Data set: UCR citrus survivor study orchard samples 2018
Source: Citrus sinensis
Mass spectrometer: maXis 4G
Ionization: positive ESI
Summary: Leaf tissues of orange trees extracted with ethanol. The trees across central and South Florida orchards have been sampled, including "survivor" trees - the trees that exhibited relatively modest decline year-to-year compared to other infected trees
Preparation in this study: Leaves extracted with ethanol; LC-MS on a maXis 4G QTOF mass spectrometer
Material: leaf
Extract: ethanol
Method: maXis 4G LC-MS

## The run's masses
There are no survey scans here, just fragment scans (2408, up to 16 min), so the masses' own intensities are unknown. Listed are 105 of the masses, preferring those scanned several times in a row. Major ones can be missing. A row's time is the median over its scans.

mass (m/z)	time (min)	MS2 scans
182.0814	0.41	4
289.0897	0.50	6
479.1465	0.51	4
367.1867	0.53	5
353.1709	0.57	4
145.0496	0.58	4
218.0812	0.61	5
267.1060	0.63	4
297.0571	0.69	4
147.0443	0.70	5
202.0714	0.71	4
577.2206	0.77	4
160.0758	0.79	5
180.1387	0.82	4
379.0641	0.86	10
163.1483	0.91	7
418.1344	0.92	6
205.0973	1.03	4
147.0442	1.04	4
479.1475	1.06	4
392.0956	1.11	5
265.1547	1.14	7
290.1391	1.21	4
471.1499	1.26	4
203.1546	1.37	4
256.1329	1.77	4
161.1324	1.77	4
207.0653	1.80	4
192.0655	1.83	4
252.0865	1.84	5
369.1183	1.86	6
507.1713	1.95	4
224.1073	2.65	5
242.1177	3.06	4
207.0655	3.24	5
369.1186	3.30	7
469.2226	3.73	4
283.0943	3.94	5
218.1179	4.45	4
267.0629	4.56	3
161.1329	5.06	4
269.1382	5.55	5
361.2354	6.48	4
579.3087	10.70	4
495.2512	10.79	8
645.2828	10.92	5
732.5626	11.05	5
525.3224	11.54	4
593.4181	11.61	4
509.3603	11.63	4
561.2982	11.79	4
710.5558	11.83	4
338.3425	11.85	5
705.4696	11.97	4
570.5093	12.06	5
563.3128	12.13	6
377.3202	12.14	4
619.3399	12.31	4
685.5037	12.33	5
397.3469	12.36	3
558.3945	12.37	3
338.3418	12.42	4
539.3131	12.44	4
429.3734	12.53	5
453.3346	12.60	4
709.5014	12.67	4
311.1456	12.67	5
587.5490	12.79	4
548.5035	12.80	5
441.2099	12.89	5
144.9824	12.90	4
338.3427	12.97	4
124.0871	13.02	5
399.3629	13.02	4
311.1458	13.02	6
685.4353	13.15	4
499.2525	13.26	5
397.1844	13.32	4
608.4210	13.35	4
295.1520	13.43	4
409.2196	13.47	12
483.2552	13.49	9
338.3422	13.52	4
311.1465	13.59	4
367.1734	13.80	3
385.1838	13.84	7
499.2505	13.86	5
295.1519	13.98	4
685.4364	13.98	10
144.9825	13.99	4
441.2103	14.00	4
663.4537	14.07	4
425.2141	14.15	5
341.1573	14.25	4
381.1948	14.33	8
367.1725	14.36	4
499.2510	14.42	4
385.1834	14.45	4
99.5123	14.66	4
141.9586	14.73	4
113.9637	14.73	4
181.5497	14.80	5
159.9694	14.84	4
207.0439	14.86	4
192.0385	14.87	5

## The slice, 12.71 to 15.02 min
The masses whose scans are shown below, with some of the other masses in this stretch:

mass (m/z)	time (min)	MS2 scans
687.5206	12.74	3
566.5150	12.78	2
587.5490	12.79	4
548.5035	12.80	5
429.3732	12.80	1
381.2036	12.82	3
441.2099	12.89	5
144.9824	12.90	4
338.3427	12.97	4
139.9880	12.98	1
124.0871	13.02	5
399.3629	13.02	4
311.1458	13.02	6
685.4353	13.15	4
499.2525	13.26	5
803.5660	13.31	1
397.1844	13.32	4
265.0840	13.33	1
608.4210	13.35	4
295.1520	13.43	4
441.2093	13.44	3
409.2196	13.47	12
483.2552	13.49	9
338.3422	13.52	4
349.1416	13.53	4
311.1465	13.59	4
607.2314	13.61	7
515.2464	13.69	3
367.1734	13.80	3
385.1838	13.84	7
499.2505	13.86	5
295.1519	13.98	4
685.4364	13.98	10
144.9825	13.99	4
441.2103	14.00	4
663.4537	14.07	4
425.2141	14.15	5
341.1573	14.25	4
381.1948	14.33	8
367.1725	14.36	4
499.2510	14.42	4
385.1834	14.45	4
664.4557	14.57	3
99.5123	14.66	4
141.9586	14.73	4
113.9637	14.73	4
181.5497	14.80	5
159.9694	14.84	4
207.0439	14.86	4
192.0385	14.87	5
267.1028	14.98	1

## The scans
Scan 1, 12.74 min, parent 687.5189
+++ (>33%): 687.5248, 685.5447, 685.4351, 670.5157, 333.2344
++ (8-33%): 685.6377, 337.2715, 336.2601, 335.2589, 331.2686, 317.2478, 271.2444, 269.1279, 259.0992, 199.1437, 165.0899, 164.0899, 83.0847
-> Best ion formula, uncertain: C42H71O7+. This scan alone may not settle the call.

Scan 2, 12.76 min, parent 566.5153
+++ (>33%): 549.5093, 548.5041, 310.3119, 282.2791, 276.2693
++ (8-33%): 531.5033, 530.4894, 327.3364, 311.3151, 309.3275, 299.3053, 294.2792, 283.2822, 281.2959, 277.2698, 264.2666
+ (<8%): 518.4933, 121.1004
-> Composition C35H68NO4+; not identified further.
Fragment ions:
548.5041 C35H66NO3+
531.5033 C35H65NO2+•
518.4933 C34H64NO2+
294.2792 C19H36NO+
282.2791 C18H36NO+
276.2693 C19H34N+
121.1004 C9H13+

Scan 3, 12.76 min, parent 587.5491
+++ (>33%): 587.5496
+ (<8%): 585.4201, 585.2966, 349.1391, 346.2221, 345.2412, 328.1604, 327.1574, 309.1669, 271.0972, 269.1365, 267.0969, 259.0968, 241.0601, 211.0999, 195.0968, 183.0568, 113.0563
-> Best ion formula, uncertain: C36H72N2NaO2+. This ion alone may not settle the call.

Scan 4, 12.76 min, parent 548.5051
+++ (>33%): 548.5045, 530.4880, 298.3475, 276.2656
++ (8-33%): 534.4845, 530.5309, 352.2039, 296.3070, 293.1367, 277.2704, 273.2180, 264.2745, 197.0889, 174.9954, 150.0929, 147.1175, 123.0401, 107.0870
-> Composition C35H66NO3+; not identified further. This scan alone may not settle the call. Much of the strong signal is not assigned to this ion.

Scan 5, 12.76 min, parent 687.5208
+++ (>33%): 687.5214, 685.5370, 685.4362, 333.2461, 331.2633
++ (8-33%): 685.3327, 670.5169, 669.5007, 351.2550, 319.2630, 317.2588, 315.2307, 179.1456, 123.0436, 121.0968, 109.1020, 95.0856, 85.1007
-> Best ion formula, uncertain: C42H71O7+. This scan alone may not settle the call.

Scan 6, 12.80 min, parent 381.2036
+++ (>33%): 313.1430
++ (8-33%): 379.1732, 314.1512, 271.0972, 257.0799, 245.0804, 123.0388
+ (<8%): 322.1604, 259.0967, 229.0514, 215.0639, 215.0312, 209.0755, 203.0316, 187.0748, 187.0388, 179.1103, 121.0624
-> Best ion formula, uncertain: C22H30NaO4+.

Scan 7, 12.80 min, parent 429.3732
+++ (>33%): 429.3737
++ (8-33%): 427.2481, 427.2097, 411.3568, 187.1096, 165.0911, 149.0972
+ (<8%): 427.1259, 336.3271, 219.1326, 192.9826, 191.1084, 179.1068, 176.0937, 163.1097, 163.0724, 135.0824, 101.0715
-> Composition C29H49O2+; not identified further.

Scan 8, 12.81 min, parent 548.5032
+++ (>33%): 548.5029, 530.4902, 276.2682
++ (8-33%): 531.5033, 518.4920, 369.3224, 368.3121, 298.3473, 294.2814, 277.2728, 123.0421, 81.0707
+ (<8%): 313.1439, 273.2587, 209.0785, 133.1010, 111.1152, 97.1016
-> C35H66NO3+; most likely C35H65NO3 as [M+H]+. No structure assigned. Likely class: Sphingolipids.
Fragment ions:
548.5029 precursor
518.4920 C34H64NO2+
298.3473 C20H44N+
276.2682 C19H34N+
273.2587 C20H33+
133.1010 C10H13+
97.1016 C7H13+
81.0707 C6H9+

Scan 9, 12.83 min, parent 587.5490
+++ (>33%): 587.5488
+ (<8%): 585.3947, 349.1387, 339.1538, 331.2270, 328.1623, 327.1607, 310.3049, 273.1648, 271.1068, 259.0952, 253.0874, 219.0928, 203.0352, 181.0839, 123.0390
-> Best ion formula, uncertain: C36H72N2NaO2+. This ion alone may not settle the call.

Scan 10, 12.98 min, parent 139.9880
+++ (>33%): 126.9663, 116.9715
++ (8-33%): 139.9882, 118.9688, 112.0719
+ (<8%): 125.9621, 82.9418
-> Likely inorganic or metal-containing ion. This scan alone may not settle the call.

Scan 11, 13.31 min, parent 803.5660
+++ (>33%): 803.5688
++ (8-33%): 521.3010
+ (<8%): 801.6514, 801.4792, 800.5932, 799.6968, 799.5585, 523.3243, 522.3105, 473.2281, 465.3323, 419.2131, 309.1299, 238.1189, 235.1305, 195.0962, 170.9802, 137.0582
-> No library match. No confident formula.

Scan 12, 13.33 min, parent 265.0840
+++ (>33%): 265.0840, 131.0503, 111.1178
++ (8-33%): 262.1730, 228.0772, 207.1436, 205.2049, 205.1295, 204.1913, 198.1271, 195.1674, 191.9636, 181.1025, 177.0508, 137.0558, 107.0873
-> Composition C15H14NaO3+; not identified further. This ion alone may not settle the call.

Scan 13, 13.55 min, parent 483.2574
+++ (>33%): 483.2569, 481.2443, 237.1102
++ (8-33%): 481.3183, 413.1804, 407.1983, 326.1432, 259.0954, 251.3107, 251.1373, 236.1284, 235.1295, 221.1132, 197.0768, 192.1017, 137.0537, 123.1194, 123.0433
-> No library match. No confident formula.

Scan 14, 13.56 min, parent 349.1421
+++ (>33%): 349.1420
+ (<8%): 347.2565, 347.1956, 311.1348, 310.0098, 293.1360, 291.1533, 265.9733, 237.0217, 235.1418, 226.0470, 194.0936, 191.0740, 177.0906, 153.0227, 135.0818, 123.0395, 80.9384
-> Composition C20H22NaO4+; not identified further. This ion alone may not settle the call.

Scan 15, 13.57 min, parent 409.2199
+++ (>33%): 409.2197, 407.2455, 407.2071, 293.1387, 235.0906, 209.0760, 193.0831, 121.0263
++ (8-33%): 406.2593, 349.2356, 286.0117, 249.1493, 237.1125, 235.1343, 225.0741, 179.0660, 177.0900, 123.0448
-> Best ion formula, uncertain: C20H34NaO7+.

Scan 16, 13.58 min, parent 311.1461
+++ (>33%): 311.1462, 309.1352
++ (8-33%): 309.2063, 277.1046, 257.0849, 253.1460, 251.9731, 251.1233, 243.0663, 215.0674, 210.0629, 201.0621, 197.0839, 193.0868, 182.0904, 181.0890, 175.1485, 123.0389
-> Best ion formula, uncertain: C14H24NaO6+. This scan alone may not settle the call.

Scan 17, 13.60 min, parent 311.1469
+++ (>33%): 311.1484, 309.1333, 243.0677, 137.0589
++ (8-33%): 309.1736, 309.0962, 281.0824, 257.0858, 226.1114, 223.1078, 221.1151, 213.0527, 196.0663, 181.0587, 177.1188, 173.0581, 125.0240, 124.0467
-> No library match. No confident formula.

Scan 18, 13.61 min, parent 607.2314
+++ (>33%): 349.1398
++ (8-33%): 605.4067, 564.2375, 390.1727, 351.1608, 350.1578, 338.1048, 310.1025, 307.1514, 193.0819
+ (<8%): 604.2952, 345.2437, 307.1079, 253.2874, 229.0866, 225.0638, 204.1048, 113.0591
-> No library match. Ranked ion formulas (unconfirmed): C29H39N2O10S+, score 0.11.

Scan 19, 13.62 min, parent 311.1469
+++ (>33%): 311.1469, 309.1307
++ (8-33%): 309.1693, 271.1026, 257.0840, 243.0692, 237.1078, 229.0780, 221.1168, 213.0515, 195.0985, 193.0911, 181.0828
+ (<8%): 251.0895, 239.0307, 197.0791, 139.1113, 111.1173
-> Best ion formula, uncertain: C14H24NaO6+.

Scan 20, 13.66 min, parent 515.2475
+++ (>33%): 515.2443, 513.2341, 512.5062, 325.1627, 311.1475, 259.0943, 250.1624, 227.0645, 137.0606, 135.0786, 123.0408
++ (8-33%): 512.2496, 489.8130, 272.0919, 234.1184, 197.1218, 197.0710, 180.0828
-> Best ion formula, uncertain: C21H35N6O9+. The call may need more than this one scan.
Fragment ions:
515.2443 precursor
325.1627 C13H21N6O4+
259.0943 C11H11N6O2+
197.0710 C12H9N2O+
135.0786 C7H9N3+•

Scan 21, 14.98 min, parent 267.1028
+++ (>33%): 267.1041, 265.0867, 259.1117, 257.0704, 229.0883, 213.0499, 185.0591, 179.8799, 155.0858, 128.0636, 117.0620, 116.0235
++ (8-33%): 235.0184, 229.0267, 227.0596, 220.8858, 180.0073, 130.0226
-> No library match. No confident formula. Low-mass fragments fit 155.0858 C12H11+.

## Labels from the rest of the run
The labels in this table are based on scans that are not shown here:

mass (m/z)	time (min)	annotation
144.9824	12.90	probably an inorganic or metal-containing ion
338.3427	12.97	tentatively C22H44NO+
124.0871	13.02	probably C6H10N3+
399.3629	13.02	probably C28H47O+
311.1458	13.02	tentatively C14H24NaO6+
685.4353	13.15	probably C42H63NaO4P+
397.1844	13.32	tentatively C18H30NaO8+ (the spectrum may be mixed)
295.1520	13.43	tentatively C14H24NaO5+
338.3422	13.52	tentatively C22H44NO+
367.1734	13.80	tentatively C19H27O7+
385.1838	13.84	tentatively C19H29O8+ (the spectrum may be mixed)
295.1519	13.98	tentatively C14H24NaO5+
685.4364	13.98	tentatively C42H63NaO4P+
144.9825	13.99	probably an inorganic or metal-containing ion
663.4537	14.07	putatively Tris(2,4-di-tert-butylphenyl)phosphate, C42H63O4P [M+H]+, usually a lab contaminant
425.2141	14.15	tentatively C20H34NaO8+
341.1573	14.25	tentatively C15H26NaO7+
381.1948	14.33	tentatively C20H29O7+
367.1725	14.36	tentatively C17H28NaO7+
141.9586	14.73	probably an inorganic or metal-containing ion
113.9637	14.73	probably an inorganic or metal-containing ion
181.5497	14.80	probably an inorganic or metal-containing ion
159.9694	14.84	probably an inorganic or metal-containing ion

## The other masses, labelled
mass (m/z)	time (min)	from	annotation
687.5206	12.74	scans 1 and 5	tentatively C42H71O7+
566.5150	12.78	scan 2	C35H68NO4+
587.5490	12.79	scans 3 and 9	tentatively C36H72N2NaO2+
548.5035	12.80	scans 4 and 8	probably C35H65NO3 [M+H]+
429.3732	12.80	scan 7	probably C29H49O2+
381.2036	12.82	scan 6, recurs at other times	tentatively C22H30NaO4+ (perhaps background, or a peak's tail)
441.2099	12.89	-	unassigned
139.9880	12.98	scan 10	probably an inorganic or metal-containing ion
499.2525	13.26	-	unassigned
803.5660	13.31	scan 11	unassigned
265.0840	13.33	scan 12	probably C15H14NaO3+
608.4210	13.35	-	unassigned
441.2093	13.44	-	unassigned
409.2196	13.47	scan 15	tentatively C20H34NaO7+
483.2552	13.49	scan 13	unassigned
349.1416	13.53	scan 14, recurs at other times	probably C20H22NaO4+ (perhaps background, or a peak's tail)
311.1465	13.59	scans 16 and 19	tentatively C14H24NaO6+
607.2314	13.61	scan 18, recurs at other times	unassigned (perhaps background, or a peak's tail)
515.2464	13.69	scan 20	tentatively C21H35N6O9+
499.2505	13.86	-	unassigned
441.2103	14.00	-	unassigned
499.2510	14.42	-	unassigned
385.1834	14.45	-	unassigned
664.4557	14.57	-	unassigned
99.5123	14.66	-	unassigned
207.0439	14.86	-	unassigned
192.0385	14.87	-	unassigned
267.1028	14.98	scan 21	unassigned